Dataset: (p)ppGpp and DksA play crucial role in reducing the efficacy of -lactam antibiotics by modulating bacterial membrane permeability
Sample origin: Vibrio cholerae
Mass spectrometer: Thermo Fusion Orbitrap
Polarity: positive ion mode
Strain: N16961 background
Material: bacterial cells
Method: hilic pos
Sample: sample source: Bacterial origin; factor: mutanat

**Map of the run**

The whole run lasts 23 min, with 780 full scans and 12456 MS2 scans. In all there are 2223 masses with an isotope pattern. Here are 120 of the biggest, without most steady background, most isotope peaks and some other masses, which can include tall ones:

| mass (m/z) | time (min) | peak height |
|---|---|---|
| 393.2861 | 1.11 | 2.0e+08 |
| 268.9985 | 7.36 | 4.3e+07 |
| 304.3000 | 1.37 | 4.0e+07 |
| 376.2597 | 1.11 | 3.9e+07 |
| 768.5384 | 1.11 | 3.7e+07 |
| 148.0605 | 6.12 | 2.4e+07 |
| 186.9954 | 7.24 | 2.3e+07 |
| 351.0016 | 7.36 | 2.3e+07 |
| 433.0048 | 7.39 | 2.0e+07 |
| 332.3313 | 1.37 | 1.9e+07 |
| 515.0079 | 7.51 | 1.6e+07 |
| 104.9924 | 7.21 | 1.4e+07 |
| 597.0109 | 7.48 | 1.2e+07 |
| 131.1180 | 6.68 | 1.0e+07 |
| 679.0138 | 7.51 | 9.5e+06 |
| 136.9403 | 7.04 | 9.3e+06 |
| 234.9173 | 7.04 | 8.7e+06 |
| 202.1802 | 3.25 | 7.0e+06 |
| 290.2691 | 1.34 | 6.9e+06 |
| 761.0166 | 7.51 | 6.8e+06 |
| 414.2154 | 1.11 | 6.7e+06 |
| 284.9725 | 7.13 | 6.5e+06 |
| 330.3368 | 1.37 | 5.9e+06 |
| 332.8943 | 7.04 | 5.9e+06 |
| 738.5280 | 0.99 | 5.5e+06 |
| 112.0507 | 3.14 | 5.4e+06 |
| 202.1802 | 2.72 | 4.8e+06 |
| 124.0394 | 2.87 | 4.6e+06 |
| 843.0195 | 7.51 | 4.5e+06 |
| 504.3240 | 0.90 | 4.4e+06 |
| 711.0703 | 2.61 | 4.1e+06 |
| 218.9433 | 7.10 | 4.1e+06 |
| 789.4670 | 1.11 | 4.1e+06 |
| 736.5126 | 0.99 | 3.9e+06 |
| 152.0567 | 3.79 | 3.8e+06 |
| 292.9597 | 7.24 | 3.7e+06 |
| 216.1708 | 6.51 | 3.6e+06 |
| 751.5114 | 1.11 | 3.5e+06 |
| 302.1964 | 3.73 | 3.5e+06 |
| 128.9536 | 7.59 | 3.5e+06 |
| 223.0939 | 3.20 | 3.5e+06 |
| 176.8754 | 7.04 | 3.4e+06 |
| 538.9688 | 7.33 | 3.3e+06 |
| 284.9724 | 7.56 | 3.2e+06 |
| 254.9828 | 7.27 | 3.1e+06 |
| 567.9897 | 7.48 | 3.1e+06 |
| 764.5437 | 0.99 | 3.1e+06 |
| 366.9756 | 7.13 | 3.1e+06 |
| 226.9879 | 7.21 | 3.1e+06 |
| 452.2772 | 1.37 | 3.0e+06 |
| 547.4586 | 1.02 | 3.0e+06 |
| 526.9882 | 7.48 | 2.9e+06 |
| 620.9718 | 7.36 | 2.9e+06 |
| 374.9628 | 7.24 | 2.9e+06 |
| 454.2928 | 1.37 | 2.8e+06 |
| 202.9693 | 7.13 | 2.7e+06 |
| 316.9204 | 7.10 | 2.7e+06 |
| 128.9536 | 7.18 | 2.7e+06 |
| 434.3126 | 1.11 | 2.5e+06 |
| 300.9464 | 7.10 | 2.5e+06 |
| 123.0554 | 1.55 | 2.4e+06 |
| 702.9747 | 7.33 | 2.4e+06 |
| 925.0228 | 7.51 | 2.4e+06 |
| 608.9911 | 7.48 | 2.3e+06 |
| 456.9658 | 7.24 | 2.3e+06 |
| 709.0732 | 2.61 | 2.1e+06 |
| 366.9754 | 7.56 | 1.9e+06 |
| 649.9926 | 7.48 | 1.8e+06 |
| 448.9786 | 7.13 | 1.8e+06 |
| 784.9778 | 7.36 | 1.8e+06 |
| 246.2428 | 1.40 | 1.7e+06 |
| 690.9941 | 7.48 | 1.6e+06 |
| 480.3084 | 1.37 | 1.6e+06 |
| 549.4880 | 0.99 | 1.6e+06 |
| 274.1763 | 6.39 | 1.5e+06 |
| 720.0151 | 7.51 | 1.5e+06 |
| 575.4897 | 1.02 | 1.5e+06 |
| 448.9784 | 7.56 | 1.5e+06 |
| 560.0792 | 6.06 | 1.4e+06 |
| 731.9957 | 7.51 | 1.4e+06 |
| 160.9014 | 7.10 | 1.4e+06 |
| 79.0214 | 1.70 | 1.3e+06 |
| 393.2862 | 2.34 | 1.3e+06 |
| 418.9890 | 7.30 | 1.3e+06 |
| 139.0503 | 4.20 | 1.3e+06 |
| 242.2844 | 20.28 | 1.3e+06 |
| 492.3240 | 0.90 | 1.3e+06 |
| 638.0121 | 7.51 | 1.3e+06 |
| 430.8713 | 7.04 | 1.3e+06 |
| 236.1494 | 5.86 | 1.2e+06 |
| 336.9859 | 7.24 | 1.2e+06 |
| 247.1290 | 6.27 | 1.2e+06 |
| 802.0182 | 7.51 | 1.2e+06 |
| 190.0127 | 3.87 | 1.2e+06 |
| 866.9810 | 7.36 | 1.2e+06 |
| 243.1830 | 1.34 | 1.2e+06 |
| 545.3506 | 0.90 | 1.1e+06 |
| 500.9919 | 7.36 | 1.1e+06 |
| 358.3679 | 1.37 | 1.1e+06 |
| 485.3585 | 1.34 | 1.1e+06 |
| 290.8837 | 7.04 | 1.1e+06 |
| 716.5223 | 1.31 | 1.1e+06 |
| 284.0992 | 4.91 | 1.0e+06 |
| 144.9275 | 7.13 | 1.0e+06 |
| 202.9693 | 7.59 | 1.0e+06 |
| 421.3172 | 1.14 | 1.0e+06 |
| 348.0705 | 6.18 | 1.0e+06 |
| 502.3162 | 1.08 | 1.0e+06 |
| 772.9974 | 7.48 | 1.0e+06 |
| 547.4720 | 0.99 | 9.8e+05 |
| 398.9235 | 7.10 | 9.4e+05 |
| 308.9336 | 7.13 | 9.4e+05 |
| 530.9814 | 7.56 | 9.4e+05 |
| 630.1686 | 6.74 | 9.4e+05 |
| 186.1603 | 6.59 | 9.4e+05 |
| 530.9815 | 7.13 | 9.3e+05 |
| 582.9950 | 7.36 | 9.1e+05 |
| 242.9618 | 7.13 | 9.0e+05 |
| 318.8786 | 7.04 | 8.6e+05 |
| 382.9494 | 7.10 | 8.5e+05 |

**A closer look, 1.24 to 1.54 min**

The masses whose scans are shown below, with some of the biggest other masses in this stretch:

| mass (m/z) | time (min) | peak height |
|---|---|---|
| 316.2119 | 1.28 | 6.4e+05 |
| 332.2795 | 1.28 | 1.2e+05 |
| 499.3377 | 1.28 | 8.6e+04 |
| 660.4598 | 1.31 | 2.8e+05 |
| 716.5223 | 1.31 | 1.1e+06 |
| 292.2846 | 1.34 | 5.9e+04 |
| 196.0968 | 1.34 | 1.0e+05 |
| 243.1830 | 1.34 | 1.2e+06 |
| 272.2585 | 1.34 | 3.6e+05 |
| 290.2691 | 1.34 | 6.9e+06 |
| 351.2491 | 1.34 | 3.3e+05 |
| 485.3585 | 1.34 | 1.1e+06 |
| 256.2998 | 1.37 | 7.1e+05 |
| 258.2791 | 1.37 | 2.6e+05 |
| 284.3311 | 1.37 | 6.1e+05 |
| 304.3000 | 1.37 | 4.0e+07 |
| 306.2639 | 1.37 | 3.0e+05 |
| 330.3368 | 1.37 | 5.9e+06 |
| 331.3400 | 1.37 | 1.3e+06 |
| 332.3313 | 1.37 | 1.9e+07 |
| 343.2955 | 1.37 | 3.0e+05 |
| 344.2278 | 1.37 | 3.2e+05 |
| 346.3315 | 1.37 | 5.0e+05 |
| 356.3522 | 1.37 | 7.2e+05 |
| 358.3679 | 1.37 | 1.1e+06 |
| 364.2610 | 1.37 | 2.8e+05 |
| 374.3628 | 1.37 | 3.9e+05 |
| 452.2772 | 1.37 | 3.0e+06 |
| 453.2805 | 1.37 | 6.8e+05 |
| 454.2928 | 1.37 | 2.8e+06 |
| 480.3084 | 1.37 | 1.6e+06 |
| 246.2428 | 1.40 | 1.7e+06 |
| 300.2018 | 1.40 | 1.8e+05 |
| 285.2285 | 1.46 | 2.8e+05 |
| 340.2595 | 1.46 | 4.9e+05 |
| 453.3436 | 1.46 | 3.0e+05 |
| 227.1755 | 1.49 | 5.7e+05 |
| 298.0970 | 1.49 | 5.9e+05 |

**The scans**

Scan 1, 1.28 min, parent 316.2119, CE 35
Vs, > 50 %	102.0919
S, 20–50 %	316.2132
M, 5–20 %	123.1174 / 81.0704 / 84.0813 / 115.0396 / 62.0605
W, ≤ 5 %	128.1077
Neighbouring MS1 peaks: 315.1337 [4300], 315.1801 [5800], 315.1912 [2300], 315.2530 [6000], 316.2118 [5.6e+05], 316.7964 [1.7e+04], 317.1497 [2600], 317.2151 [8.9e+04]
Composition C16H30NO5+; not identified further.
Peaks: 316.2132: C16H30NO5+ precursor; 123.1174: C9H15+ (C7H15NO5 lost); 115.0396: C5H7O3+; 102.0919: C5H12NO+; 84.0813: C5H10N+; 81.0704: C6H9+; 62.0605: C2H8NO+

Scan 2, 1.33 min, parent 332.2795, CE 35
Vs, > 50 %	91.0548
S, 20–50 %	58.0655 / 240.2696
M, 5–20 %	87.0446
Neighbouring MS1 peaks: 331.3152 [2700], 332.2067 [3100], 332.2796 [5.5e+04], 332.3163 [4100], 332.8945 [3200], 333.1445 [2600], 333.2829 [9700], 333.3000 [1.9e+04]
Composition C18H38NO4+; not identified further. A better scan would help confirm this.
Peaks: 240.2696: C16H34N+ (C2H4O4 lost); 91.0548: C7H7+; 87.0446: C4H7O2+

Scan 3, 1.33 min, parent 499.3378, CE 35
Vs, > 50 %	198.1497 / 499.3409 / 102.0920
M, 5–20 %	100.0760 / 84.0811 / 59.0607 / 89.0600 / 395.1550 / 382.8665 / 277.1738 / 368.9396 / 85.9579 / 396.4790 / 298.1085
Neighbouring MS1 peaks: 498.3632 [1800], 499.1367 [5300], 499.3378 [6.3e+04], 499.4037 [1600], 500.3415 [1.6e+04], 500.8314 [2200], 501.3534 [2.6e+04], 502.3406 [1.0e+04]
Candidate ion formulas, none certain: C26H47N2O7+, score 0.53. Under C26H47N2O7+: peaks explained: 198.1497 C11H20NO2+, 102.0920 C5H12NO+, 100.0760 C5H10NO+, 84.0811 C5H10N+, 59.0607 C2H7N2+. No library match.

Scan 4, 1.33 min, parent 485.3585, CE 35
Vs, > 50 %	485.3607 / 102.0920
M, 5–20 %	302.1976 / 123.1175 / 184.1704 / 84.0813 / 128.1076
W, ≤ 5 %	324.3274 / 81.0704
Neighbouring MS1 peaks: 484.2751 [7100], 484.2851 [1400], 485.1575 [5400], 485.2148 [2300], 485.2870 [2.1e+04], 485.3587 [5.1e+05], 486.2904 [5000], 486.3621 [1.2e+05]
Likely CC1(C)CC(OC(=O)CCC(=O)OC2CC(C)(C)N(CCO)C(C)(C)C2)CC(C)(C)N1CCO (C26H48N2O6, [M+H]+).
Peaks: 485.3607: C26H49N2O6+ precursor; 302.1976: C15H28NO5+ (piece *OC(=O)CCC(=O)OC1CC(C)(C)N(CCO)C(C)(C)C1); 184.1704: C11H22NO+ (piece *C1CC(C)(C)N(CCO)C(C)(C)C1); 128.1076: C7H14NO+; 123.1175: C9H15+; 102.0920: C5H12NO+; 84.0813: C5H10N+ tetrahydropyridinium (piperidine type)
Possible structures for C26H48N2O6 [M+H]+ (probability): CC1(C)CC(OC(=O)CCC(=O)OC2CC(C)(C)N(CCO)C(C)(C)C2)CC(C)(C)N1CCO, p=0.72; CCON1C(C)(C)CC(OC(=O)CCC(=O)OC2CC(C)(C)N(OCC)C(C)(C)C2)CC1(C)C, p=0.04; not listed, p=0.24

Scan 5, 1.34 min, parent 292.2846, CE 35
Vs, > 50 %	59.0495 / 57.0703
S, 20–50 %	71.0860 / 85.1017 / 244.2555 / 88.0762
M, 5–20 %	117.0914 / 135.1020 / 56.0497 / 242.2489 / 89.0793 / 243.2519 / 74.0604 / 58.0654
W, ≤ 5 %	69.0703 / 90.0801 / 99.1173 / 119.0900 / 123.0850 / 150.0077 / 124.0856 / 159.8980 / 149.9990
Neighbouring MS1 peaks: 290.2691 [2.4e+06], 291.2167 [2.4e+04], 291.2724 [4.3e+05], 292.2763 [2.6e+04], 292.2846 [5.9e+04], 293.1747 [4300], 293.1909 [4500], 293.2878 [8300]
Formula: undetermined. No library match.

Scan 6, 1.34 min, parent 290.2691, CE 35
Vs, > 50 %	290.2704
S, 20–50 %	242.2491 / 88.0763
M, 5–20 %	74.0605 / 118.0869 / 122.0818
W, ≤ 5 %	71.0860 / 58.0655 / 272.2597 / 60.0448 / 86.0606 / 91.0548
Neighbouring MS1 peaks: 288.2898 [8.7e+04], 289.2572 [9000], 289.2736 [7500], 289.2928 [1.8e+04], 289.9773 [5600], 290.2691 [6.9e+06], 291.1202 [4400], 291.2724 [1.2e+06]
Tentative composition C16H36NO3+.
Peaks: 290.2704: C16H36NO3+ precursor; 272.2597: C16H34NO2+ (H2O lost); 242.2491: C15H32NO+ (CH4O2 lost); 122.0818: C4H12NO3+ (C12H24 lost); 118.0869: C5H12NO2+ (C11H24O lost); 88.0763: C4H10NO+; 74.0605: C3H8NO+; 71.0860: C5H11+; 58.0655: C3H8N+

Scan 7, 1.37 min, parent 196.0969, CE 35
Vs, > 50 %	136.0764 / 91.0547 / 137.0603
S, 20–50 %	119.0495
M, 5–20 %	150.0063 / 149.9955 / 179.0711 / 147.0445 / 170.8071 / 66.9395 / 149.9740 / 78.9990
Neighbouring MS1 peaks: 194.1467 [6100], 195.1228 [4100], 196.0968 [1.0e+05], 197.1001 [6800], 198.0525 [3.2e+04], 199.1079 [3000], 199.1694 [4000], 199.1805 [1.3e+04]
Level 2: Tyrosine methyl ester | C10H13NO3 | [M+H]+ | COC(=O)C(N)Cc1ccc(O)cc1.
Peaks: 179.0711: C10H11O3+ (NH3 lost); 147.0445: C9H7O2+; 137.0603: C8H9O2+ (C2H5NO lost); 136.0764: C8H10NO+ tyrosine immonium; 119.0495: C8H7O+ (C2H7NO2 lost); 91.0547: C7H7+ benzyl/tropylium

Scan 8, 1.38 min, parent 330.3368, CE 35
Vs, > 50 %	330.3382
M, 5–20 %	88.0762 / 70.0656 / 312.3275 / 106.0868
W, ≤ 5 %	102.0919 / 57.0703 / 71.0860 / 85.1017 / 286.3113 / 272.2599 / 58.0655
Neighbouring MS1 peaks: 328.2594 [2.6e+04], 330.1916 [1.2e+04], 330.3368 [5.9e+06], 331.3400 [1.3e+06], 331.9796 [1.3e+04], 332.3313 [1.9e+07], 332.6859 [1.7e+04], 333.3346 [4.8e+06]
Level 3: related to the [M+H]+ ion of Lauryldiethanolamine, CCCCCCCCCCCCN(CCO)CCO, with +C4H8 (+56.0626 Da). Ion C20H44NO2+, neutral C20H43NO2. Probably C4H8 more (longer chain); the site is not known.
Peaks: 330.3382: C20H44NO2+ precursor; 312.3275: C20H42NO+ (H2O lost); 286.3113: C18H40NO+ (C2H4O lost); 106.0868: C4H12NO2+; 102.0919: C5H12NO+; 88.0762: C4H10NO+; 85.1017: C6H13+; 71.0860: C5H11+; 70.0656: C4H8N+; 58.0655: C3H8N+; 57.0703: C4H9+

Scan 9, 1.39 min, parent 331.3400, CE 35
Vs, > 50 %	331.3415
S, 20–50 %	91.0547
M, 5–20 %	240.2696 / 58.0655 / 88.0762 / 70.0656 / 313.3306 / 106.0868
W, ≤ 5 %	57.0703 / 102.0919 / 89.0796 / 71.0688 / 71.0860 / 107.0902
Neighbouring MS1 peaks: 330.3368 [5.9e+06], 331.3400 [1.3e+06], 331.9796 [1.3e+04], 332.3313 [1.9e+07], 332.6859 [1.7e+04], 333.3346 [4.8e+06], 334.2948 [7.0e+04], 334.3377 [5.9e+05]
Tentative composition C20H44NO2+. What was isolated is the M+1 isotope of that ion.

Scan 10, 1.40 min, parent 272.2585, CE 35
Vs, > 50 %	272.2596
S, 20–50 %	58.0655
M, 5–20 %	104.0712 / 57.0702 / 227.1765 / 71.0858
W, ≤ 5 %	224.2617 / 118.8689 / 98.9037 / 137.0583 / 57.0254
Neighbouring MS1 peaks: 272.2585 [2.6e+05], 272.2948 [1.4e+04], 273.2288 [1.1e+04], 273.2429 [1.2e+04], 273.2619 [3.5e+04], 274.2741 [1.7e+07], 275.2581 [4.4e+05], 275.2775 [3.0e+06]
[M+H]+ of C16H33NO2; probably 2-(Dodecyldimethylammonio)acetate, CCCCCCCCCCCC[N+](C)(C)CC(=O)[O-] or a near isomer.
Peaks: 272.2596: C16H34NO2+ precursor; 104.0712: C4H10NO2+ (C12H24 lost); 71.0858: C5H11+; 58.0655: C3H8N+; 57.0702: C4H9+

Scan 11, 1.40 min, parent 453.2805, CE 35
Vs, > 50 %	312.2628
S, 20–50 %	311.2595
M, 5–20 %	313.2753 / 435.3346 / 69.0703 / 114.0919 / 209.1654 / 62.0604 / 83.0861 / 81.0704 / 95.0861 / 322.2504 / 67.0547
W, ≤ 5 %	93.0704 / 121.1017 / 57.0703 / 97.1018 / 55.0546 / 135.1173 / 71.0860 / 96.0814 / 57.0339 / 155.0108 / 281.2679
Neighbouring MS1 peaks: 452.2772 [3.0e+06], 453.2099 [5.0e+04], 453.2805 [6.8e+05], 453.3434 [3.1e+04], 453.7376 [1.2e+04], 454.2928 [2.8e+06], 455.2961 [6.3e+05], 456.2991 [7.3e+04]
Composition C21H43NO7P+; not identified further. What was isolated is the M+1 isotope of that ion.

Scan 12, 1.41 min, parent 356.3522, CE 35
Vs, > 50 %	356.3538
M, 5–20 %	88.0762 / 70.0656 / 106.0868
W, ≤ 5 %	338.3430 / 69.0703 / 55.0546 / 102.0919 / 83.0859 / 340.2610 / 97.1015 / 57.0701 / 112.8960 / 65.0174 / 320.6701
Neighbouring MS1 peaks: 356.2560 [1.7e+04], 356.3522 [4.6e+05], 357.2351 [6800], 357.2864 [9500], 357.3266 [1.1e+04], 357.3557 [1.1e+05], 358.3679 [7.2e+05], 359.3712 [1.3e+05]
[M+H]+ of C22H45NO2; probably n-oleyldiethanolamine, CCCCCCCCC=CCCCCCCCCN(CCO)CCO or a near isomer.
Peaks: 356.3538: C22H46NO2+ precursor; 338.3430: C22H44NO+ (H2O lost); 106.0868: C4H12NO2+; 102.0919: C5H12NO+; 97.1015: C7H13+; 88.0762: C4H10NO+; 83.0859: C6H11+; 70.0656: C4H8N+; 69.0703: C5H9+; 57.0701: C4H9+; 55.0546: C4H7+

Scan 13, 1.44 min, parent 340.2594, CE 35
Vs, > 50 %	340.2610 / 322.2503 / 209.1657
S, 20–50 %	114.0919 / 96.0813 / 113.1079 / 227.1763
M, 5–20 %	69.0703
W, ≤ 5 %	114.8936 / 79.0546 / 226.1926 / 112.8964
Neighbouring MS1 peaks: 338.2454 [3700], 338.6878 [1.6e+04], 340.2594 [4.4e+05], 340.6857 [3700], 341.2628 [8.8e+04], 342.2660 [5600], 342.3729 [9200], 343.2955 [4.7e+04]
Likely O=C1CCCCCNC(=O)CCCCCNC(=O)CCCCCN1 (C18H33N3O3, [M+H]+).
Peaks: 340.2610: C18H34N3O3+ precursor; 322.2503: C18H32N3O2+ (H2O lost); 227.1763: C12H23N2O2+ (C6H11NO lost); 226.1926: C12H24N3O+ (C6H10O2 lost); 209.1657: C12H21N2O+ (C6H13NO2 lost); 114.0919: C6H12NO+; 113.1079: C6H13N2+; 96.0813: C6H10N+; 79.0546: C6H7+; 69.0703: C5H9+
Possible structures for C18H33N3O3 [M+H]+ (probability): O=C1CCCCCNC(=O)CCCCCNC(=O)CCCCCN1, p=0.75; not listed, p=0.25

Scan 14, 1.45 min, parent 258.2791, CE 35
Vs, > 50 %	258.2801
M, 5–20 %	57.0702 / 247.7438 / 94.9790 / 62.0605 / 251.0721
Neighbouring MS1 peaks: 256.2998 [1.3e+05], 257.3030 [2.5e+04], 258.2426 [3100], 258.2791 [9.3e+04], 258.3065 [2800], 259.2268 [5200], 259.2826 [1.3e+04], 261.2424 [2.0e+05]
Composition C16H36NO+; not identified further.

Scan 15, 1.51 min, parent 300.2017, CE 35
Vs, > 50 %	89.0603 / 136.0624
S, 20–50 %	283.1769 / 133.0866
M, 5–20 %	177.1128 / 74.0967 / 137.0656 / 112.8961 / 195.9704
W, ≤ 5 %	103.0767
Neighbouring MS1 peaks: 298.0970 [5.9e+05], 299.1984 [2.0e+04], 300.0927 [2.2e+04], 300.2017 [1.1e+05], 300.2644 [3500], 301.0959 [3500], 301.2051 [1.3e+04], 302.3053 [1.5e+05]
Likely Hexaethylene glycol, OCCOCCOCCOCCOCCOCCO (C12H26O7, [M+NH4]+).
Peaks: 283.1769: C12H27O7+ (NH3 lost); 133.0866: C6H13O3+ (piece *CCOCCOCCO); 103.0767: C5H11O2+; 89.0603: C4H9O2+ (piece *CCOCCO)
Possible structures for C12H26O7 [M+NH4]+ (probability): Hexaethylene glycol, OCCOCCOCCOCCOCCOCCO, p=0.83; not listed, p=0.17

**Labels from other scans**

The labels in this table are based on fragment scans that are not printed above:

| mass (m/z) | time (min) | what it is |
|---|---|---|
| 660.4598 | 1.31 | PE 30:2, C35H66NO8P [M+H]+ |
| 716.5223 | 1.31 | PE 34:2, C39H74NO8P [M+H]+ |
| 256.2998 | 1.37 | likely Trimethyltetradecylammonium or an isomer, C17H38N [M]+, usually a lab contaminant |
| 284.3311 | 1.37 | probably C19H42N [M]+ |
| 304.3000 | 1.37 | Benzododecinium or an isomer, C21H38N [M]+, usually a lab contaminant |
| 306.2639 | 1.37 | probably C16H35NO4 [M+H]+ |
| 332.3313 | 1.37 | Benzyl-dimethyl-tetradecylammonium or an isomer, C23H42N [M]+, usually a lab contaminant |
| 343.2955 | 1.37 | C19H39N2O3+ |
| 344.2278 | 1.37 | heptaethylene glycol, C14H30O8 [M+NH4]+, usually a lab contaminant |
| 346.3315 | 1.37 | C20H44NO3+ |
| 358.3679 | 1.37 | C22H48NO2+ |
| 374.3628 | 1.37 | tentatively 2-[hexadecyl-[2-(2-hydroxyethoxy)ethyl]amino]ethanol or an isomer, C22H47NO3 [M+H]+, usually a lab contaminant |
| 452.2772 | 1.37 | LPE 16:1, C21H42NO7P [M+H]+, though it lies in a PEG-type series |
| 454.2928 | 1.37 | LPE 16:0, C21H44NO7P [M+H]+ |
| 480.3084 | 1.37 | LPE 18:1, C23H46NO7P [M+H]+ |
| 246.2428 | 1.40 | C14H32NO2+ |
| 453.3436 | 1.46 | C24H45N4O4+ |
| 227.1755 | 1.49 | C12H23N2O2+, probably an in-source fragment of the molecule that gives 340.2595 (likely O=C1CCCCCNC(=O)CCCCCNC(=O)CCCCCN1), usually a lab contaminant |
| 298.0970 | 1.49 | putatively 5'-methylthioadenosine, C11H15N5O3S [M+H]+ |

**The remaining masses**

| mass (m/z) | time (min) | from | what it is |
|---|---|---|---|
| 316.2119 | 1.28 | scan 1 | C16H30NO5+ |
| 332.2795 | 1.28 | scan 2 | probably C18H38NO4+ |
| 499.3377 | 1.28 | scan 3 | unknown |
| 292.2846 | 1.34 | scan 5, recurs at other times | unknown (perhaps background, or a peak's tail) |
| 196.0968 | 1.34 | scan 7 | putatively Tyrosine methyl ester, C10H13NO3 [M+H]+ |
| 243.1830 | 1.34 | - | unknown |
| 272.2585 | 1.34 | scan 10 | likely 2-(Dodecyldimethylammonio)acetate or an isomer, C16H33NO2 [M+H]+, usually a lab contaminant |
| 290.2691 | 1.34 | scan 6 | tentatively C16H36NO3+ |
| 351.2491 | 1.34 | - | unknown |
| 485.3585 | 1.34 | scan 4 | likely CC1(C)CC(OC(=O)CCC(=O)OC2CC(C)(C)N(CCO)C(C)(C)C2)CC(C)(C)N1CCO, C26H48N2O6 [M+H]+, usually a lab contaminant |
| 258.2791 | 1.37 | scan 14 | probably C16H36NO+ |
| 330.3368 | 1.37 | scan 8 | probably C20H43NO2 [M+H]+ |
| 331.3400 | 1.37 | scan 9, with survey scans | probably an isotope peak of 330.3368 |
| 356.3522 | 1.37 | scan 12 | likely n-oleyldiethanolamine or an isomer, C22H45NO2 [M+H]+, usually a lab contaminant |
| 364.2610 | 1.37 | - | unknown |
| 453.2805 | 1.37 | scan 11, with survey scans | probably an isotope peak of 452.2772 |
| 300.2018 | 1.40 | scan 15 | likely Hexaethylene glycol, C12H26O7 [M+NH4]+, usually a lab contaminant |
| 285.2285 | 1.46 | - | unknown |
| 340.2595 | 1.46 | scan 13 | likely O=C1CCCCCNC(=O)CCCCCNC(=O)CCCCCN1, C18H33N3O3 [M+H]+, usually a lab contaminant |

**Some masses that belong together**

- At 1.46 min, 2 masses probably come from one molecule, likely O=C1CCCCCNC(=O)CCCCCNC(=O)CCCCCN1 (C18H33N3O3), usually a lab contaminant: 340.2595 [M+H]+ and 227.1755 fragment.